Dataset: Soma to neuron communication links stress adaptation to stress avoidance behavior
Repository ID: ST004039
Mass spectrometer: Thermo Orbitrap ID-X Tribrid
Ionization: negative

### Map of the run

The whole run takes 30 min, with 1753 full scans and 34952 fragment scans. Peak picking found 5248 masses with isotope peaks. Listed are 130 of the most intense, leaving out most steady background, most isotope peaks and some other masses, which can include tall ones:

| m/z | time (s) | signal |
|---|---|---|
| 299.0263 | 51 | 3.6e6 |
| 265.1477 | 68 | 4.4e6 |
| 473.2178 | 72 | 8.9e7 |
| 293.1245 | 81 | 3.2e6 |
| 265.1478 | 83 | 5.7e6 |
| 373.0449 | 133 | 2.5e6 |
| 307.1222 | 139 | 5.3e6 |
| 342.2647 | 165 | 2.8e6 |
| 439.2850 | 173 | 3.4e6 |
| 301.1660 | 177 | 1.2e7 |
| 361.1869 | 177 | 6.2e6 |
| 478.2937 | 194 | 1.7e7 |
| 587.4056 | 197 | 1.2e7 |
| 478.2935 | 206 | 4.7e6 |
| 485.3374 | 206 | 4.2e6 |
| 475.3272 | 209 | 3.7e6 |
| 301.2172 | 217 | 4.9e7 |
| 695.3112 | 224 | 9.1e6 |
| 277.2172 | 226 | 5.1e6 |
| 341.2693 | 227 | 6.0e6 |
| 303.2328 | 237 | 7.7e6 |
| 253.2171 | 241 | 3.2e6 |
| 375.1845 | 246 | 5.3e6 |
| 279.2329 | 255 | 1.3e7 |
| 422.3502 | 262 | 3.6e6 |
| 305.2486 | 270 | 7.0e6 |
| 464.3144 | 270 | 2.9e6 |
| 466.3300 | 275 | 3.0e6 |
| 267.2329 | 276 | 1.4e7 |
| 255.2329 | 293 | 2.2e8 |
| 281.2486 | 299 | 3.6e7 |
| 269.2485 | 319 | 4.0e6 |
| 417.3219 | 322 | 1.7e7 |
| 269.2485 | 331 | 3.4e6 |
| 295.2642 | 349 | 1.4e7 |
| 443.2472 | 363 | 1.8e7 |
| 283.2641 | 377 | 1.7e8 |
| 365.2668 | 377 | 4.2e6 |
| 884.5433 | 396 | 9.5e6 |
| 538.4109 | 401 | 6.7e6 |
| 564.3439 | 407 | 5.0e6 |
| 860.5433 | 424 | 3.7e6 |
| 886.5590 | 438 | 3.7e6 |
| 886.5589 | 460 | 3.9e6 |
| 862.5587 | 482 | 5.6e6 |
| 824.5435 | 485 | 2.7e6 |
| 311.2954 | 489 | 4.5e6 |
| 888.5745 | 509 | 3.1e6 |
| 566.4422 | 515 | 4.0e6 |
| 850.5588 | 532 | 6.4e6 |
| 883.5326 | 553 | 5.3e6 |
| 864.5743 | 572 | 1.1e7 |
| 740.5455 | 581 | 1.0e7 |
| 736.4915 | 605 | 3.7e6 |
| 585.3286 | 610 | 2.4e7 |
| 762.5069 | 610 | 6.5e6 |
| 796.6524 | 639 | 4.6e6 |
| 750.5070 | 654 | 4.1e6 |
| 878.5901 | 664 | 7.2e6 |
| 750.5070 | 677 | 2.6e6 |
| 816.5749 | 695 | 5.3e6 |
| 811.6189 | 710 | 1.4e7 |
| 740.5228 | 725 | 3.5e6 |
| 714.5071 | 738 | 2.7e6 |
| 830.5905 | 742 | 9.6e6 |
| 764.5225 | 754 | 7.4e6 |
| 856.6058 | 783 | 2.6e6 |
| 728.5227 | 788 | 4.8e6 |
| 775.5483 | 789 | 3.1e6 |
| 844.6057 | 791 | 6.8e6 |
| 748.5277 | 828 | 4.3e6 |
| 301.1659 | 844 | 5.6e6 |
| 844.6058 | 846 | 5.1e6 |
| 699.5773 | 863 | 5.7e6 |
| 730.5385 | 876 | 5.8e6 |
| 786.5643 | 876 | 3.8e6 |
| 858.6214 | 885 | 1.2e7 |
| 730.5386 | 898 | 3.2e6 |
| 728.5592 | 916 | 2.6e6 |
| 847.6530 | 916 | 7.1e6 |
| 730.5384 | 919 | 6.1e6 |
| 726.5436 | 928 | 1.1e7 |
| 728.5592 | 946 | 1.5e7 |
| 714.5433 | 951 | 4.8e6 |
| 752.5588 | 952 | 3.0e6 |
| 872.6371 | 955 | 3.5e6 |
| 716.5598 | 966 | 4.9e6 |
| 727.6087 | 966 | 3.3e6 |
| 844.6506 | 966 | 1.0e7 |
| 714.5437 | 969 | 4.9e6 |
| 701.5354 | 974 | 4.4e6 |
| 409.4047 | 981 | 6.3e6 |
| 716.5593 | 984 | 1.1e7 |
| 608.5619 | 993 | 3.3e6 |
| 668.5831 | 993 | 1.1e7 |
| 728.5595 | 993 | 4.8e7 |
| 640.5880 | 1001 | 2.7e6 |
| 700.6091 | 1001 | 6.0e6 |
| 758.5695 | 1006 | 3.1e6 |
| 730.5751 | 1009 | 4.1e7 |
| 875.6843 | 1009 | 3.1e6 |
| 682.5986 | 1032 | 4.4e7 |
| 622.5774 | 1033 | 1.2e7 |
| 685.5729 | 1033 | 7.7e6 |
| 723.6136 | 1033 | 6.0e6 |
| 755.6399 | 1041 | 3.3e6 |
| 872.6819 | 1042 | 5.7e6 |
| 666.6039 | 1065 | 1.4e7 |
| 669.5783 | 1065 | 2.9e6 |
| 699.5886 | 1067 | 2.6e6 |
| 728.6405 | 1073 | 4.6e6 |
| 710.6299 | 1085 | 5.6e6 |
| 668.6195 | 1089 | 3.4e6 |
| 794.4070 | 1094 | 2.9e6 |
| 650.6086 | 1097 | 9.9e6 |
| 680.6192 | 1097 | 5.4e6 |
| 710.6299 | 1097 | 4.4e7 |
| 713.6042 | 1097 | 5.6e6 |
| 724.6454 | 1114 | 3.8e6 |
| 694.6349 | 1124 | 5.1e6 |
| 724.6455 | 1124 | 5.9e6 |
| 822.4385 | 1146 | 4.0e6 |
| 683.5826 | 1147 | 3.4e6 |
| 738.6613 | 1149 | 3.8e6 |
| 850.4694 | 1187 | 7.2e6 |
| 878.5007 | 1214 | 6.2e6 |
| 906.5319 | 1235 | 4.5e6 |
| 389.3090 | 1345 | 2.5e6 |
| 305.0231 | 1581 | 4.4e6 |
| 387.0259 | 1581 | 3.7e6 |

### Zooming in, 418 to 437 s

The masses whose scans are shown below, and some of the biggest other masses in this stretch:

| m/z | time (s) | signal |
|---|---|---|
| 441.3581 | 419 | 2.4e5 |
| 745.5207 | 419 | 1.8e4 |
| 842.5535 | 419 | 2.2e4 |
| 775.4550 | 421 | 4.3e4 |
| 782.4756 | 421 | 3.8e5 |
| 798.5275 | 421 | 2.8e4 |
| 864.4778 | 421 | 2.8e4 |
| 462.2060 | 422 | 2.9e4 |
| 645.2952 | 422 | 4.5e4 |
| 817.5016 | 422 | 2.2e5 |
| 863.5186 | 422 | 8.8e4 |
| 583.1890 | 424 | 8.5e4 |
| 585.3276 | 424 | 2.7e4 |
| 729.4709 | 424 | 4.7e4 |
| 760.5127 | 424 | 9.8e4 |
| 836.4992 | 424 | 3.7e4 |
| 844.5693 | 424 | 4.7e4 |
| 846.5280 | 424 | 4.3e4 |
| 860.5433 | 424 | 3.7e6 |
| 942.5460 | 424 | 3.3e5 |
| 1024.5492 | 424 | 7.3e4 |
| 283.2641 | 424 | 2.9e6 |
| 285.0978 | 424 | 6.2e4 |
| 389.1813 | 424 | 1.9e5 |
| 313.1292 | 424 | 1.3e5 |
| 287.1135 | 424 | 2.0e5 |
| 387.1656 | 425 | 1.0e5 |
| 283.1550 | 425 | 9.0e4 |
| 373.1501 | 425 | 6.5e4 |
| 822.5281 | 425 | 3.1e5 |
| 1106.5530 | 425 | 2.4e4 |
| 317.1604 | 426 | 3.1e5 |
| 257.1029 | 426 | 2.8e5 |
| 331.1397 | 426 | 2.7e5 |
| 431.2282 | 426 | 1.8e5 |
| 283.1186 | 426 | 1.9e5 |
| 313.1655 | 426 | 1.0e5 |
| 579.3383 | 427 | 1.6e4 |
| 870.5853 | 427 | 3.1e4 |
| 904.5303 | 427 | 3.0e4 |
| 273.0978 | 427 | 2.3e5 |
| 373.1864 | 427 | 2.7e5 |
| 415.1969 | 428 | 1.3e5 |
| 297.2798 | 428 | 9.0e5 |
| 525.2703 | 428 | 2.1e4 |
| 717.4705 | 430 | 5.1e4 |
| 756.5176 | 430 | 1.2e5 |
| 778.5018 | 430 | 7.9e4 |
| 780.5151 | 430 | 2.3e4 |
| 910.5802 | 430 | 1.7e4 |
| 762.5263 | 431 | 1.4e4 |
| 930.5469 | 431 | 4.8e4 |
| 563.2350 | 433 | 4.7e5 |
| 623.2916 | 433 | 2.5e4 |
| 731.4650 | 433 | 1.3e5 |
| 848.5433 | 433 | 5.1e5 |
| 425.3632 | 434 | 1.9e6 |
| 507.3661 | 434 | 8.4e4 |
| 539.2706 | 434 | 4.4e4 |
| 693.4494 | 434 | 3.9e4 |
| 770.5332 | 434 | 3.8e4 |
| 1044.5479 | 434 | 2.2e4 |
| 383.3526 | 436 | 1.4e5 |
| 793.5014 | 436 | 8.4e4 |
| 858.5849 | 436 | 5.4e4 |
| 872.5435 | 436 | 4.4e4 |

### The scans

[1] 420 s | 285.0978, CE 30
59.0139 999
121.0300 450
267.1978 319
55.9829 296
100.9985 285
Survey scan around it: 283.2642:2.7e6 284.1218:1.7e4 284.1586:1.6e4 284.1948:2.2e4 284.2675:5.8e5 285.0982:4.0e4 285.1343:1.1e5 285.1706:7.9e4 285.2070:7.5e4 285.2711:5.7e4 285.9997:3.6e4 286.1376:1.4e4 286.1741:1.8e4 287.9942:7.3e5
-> Composition C13H17O7-; not identified further.
Assigned peaks:
  59.0139 C2H3O2-
  121.0300 C7H5O2-

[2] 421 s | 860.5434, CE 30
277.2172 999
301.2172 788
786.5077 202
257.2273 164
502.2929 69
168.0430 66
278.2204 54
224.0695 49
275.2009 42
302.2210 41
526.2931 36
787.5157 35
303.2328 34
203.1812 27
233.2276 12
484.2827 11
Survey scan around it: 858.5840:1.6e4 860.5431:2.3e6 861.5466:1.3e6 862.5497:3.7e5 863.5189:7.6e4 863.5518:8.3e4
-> [M+CH3COO]- of PC 18:3_20:5, C46H76NO8P (rule-based lipid annotation).
Assigned peaks:
  168.0430 C4H11NO4P-
  224.0695 C7H15NO5P-
  257.2273 C19H29-
  275.2009 C18H27O2-
  277.2172 C18H29O2-
  301.2172 C20H29O2-
  502.2929 C25H45NO7P-
  786.5077 C45H73NO8P- (C3H6O2 lost)

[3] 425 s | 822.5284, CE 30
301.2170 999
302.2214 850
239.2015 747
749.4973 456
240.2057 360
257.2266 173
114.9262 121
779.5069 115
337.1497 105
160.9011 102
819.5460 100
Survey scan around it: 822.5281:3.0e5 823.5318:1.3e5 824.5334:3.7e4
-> Ion C45H77NO10P-, likely [M+HCOO]- of C44H76NO8P; structure open.

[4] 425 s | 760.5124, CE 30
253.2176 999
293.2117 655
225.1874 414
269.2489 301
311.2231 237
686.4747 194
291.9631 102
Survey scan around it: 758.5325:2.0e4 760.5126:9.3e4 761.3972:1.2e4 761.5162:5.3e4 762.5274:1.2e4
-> The fragments point to phosphatidylcholine: PC 14:1_16:1, C38H72NO8P, [M+CH3COO]-. Chain lengths come from the fragments; sn-positions and double-bond positions are open.
Assigned peaks:
  253.2176 C16H29O2-
  269.2489 C17H33O2-
  293.2117 C18H29O3-
  311.2231 C18H31O4-
  686.4747 C37H69NO8P- (C3H6O2 lost)

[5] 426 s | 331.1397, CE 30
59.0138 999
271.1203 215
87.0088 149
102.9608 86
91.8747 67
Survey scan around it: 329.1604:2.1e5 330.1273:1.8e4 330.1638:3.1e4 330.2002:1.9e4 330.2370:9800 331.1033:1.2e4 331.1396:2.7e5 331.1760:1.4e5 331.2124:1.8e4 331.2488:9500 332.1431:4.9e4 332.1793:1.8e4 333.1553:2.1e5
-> Composition C15H23O8-; not identified further.
Assigned peaks:
  59.0138 C2H3O2-
  87.0088 C3H3O3-

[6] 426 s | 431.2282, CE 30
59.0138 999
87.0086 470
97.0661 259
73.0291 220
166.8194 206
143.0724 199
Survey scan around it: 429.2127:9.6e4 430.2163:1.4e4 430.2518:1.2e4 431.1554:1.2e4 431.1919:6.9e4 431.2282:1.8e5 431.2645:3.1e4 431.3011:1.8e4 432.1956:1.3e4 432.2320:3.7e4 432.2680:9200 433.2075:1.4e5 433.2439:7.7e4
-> Best ion formula, uncertain: C21H35O9-.
Assigned peaks:
  59.0138 C2H3O2-
  73.0291 C3H5O2-
  87.0086 C3H3O3-
  97.0661 C6H9O-

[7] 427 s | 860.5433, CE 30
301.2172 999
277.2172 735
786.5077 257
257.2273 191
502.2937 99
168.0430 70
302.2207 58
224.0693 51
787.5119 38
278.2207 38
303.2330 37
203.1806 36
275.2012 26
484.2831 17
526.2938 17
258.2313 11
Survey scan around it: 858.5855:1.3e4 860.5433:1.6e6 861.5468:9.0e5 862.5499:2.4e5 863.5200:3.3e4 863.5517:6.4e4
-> Fragments are those of a phosphatidylcholine. Mass fits PC 18:3_20:5, C46H76NO8P, as [M+CH3COO]-.
Assigned peaks:
  168.0430 C4H11NO4P-
  224.0693 C7H15NO5P-
  257.2273 C19H29-
  277.2172 C18H29O2-
  301.2172 C20H29O2-
  502.2937 C25H45NO7P-
  786.5077 C45H73NO8P- (C3H6O2 lost)

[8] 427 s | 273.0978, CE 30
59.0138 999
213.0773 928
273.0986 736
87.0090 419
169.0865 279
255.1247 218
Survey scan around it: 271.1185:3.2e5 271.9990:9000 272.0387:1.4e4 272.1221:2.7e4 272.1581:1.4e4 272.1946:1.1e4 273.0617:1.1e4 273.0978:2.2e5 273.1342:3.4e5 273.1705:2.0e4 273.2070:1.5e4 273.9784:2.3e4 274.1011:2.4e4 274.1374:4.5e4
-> Composition C12H17O7-; not identified further.
Assigned peaks:
  59.0138 C2H3O2-
  87.0090 C3H3O3-
  169.0865 C9H13O3-
  213.0773 C10H13O5- (C2H4O2 lost)
  273.0986 C12H17O7- (precursor)

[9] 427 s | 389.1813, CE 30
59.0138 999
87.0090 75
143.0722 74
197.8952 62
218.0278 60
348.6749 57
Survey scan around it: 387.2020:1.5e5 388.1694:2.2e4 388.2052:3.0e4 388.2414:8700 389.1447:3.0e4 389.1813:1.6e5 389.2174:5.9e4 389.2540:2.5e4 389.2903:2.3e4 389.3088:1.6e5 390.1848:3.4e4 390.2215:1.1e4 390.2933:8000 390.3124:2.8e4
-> Composition C18H29O9-; not identified further.
Assigned peaks:
  59.0138 C2H3O2-
  87.0090 C3H3O3-
  143.0722 C7H11O3-

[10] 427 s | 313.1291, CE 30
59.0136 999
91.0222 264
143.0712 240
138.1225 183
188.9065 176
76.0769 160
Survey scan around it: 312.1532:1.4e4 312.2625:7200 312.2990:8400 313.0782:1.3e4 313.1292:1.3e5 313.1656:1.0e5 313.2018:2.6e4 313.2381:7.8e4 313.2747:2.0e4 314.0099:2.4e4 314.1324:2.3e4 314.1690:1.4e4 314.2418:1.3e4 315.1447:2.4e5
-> Composition C15H21O7-; not identified further. Another ion of the same compound would help confirm this.
Assigned peaks:
  59.0136 C2H3O2-
  143.0712 C7H11O3-

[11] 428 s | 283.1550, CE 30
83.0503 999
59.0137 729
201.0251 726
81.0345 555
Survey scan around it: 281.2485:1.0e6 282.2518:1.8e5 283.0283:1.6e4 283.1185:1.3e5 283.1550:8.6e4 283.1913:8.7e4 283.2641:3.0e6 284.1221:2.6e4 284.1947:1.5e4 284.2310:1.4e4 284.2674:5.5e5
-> Composition C15H23O5-; not identified further.
Assigned peaks:
  59.0137 C2H3O2-
  81.0345 C5H5O-
  83.0503 C5H7O-

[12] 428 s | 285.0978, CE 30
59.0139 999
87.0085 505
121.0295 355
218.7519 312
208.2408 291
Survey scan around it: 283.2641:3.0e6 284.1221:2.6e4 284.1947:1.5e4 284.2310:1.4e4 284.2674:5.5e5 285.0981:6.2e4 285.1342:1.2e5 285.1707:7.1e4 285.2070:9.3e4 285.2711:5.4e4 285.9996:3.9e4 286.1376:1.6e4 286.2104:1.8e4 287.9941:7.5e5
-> Composition C13H17O7-; not identified further.
Assigned peaks:
  59.0139 C2H3O2-
  87.0085 C3H3O3-
  121.0295 C7H5O2-

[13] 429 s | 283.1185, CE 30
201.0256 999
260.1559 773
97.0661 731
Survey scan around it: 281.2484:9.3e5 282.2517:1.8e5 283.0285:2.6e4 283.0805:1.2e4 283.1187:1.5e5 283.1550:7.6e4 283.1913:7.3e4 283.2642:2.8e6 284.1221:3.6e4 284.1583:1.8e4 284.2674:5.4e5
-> Best ion formula, uncertain: C14H19O6-. This scan alone may not settle the call. The spectrum may be mixed.

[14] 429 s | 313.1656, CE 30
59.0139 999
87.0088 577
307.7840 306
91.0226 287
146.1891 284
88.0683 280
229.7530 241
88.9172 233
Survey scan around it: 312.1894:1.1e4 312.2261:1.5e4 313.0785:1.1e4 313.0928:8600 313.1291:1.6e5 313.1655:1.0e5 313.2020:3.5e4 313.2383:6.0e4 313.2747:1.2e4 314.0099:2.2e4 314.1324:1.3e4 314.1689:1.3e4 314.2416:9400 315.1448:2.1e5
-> Composition C16H25O6-; not identified further. This scan alone may not settle the call. The spectrum may be mixed.

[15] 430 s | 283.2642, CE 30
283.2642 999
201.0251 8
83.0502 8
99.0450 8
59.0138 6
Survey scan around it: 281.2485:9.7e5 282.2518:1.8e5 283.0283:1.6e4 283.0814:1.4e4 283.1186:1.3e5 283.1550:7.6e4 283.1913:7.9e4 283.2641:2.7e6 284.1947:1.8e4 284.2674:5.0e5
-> Best ion formula, uncertain: C18H35O2-.
Assigned peaks:
  59.0138 C2H3O2-
  83.0502 C5H7O-
  99.0450 C5H7O2-
  283.2642 C18H35O2- (precursor)

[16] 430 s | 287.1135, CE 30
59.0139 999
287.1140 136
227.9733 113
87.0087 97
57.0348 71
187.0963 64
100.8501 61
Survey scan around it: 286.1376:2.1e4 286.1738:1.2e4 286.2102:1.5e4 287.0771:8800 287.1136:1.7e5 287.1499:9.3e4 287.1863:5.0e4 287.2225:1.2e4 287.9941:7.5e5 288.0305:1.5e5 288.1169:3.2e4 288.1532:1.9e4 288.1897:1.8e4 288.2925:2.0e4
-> Best ion formula, uncertain: C13H19O7-.
Assigned peaks:
  57.0348 C3H5O-
  59.0139 C2H3O2-
  87.0087 C3H3O3-
  287.1140 C13H19O7- (precursor)

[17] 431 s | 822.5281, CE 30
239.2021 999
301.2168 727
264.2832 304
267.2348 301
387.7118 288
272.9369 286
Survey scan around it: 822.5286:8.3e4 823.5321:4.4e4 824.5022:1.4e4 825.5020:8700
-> Best ion formula, uncertain: C45H77NO10P-.
Assigned peaks:
  239.2021 C15H27O2-
  301.2168 C20H29O2-

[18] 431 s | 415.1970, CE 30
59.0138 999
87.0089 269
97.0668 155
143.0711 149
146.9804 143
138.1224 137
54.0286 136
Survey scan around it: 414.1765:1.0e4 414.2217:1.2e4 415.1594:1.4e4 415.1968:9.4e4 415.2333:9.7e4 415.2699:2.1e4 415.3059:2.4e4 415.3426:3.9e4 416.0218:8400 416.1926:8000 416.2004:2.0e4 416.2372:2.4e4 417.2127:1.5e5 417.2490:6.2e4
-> Best ion formula, uncertain: C20H31O9-. The spectrum may be mixed.
Assigned peaks:
  59.0138 C2H3O2-
  87.0089 C3H3O3-
  97.0668 C6H9O-
  143.0711 C7H11O3-

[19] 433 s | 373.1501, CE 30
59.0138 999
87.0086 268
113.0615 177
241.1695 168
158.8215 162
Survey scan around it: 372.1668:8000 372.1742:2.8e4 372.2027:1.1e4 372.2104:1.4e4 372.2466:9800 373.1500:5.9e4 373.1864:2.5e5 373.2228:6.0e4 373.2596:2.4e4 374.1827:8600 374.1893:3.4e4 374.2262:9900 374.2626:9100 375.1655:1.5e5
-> Composition C17H25O9-; not identified further.
Assigned peaks:
  59.0138 C2H3O2-
  87.0086 C3H3O3-
  113.0615 C6H9O2-

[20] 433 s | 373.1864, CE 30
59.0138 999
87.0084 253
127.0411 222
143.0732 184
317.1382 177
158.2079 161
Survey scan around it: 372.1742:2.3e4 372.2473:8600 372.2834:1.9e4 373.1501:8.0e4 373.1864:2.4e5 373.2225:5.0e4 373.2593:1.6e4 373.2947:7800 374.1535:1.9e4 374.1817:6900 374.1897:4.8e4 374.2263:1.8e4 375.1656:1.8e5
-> Composition C18H29O8-; not identified further.
Assigned peaks:
  59.0138 C2H3O2-
  87.0084 C3H3O3-

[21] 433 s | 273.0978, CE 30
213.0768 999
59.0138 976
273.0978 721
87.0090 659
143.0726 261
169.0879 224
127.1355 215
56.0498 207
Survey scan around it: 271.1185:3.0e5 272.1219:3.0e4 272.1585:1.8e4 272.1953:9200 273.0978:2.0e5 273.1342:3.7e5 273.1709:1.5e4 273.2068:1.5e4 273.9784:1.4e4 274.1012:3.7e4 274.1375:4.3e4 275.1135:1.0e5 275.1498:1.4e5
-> Composition C12H17O7-; not identified further.
Assigned peaks:
  59.0138 C2H3O2-
  87.0090 C3H3O3-
  169.0879 C9H13O3-
  213.0768 C10H13O5- (C2H4O2 lost)
  273.0978 C12H17O7- (precursor)

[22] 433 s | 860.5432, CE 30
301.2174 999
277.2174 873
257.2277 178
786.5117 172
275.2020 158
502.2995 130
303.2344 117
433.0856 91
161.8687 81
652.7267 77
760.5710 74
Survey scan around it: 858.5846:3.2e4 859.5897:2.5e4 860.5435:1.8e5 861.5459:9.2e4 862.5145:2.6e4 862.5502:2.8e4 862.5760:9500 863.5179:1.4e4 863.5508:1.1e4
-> PC 18:3_20:5, C46H76NO8P, [M+CH3COO]-; phosphatidylcholine by its class-specific fragments.
Assigned peaks:
  257.2277 C19H29-
  275.2020 C18H27O2-
  277.2174 C18H29O2-
  301.2174 C20H29O2-
  433.0856 C24H18O6P-

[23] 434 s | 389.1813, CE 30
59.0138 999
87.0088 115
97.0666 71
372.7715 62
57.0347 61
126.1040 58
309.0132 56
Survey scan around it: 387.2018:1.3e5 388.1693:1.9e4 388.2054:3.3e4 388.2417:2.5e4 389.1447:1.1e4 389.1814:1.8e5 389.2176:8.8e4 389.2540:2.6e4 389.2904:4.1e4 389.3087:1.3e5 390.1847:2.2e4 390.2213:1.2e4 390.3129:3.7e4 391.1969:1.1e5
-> Composition C18H29O9-; not identified further.
Assigned peaks:
  57.0347 C3H5O-
  59.0138 C2H3O2-
  87.0088 C3H3O3-
  97.0666 C6H9O-

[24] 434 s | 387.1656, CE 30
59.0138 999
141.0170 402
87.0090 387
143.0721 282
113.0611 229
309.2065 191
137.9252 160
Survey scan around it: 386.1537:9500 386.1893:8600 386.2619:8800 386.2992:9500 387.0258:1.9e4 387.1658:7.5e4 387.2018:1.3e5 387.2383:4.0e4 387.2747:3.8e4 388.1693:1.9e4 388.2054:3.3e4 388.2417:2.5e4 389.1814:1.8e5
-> Composition C18H27O9-; not identified further.
Assigned peaks:
  59.0138 C2H3O2-
  87.0090 C3H3O3-
  113.0611 C6H9O2-
  143.0721 C7H11O3-

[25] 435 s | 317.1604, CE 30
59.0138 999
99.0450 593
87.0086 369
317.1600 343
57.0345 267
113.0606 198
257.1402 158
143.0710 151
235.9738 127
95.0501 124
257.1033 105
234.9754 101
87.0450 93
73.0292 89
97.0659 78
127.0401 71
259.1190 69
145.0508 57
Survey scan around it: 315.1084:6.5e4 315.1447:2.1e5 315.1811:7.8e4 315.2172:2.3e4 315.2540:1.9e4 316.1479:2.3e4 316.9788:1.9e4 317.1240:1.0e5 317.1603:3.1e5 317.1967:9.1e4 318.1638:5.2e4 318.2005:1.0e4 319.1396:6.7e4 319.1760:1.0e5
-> Best ion formula, uncertain: C15H25O7-.
Assigned peaks:
  57.0345 C3H5O-
  59.0138 C2H3O2-
  73.0292 C3H5O2-
  87.0086 C3H3O3-
  87.0450 C4H7O2-
  95.0501 C6H7O-
  97.0659 C6H9O-
  99.0450 C5H7O2-
  113.0606 C6H9O2-
  127.0401 C6H7O3-
  143.0710 C7H11O3-
  145.0508 C6H9O4-
  257.1033 C12H17O6- (C3H8O lost)
  257.1402 C13H21O5- (C2H4O2 lost)
  259.1190 C12H19O6- (C3H6O lost)
  317.1600 C15H25O7- (precursor)

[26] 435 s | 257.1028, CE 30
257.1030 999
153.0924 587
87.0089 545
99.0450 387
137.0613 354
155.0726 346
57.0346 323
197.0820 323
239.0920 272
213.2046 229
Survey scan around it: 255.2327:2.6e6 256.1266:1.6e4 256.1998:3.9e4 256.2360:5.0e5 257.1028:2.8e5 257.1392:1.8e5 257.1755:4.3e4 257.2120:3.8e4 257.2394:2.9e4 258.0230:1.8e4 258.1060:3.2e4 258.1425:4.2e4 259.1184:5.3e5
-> Composition C12H17O6-; not identified further.
Assigned peaks:
  57.0346 C3H5O-
  87.0089 C3H3O3-
  99.0450 C5H7O2-
  137.0613 C8H9O2-
  153.0924 C9H13O2-
  197.0820 C10H13O4- (C2H4O2 lost)
  239.0920 C12H15O5- (H2O lost)
  257.1030 C12H17O6- (precursor)

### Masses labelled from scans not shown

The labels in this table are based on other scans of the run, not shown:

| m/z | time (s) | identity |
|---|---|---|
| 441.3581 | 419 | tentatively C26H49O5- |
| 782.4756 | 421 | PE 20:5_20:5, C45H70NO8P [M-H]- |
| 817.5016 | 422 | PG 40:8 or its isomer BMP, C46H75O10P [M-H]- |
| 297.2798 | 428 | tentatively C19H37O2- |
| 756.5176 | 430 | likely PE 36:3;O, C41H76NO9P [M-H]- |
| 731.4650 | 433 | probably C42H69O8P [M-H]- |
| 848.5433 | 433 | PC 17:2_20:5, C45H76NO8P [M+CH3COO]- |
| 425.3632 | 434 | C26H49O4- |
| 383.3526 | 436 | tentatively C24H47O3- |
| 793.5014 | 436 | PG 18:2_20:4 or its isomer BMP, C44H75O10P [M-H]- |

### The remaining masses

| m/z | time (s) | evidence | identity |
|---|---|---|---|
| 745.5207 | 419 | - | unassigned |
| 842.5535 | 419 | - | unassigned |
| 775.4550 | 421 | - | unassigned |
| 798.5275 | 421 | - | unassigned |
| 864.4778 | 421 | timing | probably [M-H+CH3COONa]- of the molecule that gives 782.4756 (PE 20:5_20:5) |
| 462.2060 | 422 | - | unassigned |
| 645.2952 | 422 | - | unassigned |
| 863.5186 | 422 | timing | probably [M+NO3]- of the molecule that gives 860.5433 (PC 18:3_20:5) |
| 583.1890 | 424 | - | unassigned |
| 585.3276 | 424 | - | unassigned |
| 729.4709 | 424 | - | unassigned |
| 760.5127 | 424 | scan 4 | PC 14:1_16:1, C38H72NO8P [M+CH3COO]- |
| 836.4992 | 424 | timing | probably [M+Cl]- of the molecule that gives 860.5433 (PC 18:3_20:5) |
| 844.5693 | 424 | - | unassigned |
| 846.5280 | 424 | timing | probably [M+HCOO]- of the molecule that gives 860.5433 (PC 18:3_20:5) |
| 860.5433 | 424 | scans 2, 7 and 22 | PC 18:3_20:5, C46H76NO8P [M+CH3COO]- |
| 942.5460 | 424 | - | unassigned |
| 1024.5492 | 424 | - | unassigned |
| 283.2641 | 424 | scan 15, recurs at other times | tentatively C18H35O2- (perhaps background, or a peak's tail) |
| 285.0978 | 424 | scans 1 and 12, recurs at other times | C13H17O7- (perhaps background, or a peak's tail) |
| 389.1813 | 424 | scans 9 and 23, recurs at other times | C18H29O9- (perhaps background, or a peak's tail) |
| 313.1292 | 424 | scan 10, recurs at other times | probably C15H21O7- (perhaps background, or a peak's tail) |
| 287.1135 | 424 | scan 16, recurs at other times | tentatively C13H19O7- (perhaps background, or a peak's tail) |
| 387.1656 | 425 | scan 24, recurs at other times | C18H27O9- (perhaps background, or a peak's tail) |
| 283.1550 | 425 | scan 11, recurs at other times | C15H23O5- (perhaps background, or a peak's tail) |
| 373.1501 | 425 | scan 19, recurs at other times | C17H25O9- (perhaps background, or a peak's tail) |
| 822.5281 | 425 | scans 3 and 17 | probably C44H76NO8P [M+HCOO]- |
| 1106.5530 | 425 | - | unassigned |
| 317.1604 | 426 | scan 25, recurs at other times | tentatively C15H25O7- (perhaps background, or a peak's tail) |
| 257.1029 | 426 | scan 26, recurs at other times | C12H17O6- (perhaps background, or a peak's tail) |
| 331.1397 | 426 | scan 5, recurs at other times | C15H23O8- (perhaps background, or a peak's tail) |
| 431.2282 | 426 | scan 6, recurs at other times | tentatively C21H35O9- (perhaps background, or a peak's tail) |
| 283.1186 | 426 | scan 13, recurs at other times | tentatively C14H19O6- (the spectrum may be mixed) (perhaps background, or a peak's tail) |
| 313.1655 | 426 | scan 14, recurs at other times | probably C16H25O6- (the spectrum may be mixed) (perhaps background, or a peak's tail) |
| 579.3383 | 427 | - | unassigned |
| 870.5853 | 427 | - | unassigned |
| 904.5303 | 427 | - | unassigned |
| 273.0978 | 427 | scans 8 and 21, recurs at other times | C12H17O7- (perhaps background, or a peak's tail) |
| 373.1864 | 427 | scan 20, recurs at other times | C18H29O8- (perhaps background, or a peak's tail) |
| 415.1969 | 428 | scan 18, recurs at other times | tentatively C20H31O9- (the spectrum may be mixed) (perhaps background, or a peak's tail) |
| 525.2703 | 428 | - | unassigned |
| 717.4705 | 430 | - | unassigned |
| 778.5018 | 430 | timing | probably [M+Na-2H]- of the molecule that gives 756.5176 (likely PE 36:3;O) |
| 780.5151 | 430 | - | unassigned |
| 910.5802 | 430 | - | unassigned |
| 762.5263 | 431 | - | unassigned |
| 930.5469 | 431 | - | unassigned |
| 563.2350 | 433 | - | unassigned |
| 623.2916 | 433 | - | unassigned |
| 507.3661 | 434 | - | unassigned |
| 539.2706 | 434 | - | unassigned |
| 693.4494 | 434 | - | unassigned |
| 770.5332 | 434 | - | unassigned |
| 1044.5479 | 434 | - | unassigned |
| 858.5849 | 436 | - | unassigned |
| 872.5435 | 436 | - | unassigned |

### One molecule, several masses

- At 421 s, 2 masses probably come from one molecule, PE 20:5_20:5 (C45H70NO8P): 782.4756 [M-H]- and 864.4778 [M-H+CH3COONa]-.
- At 424 s, 4 masses probably come from one molecule, PC 18:3_20:5 (C46H76NO8P): 860.5433 [M+CH3COO]-, 846.5280 [M+HCOO]-, 836.4992 [M+Cl]- and 863.5186 [M+NO3]-.
- At 430 s, 2 masses probably come from one molecule, likely PE 36:3;O (C41H76NO9P): 756.5176 [M-H]- and 778.5018 [M+Na-2H]-.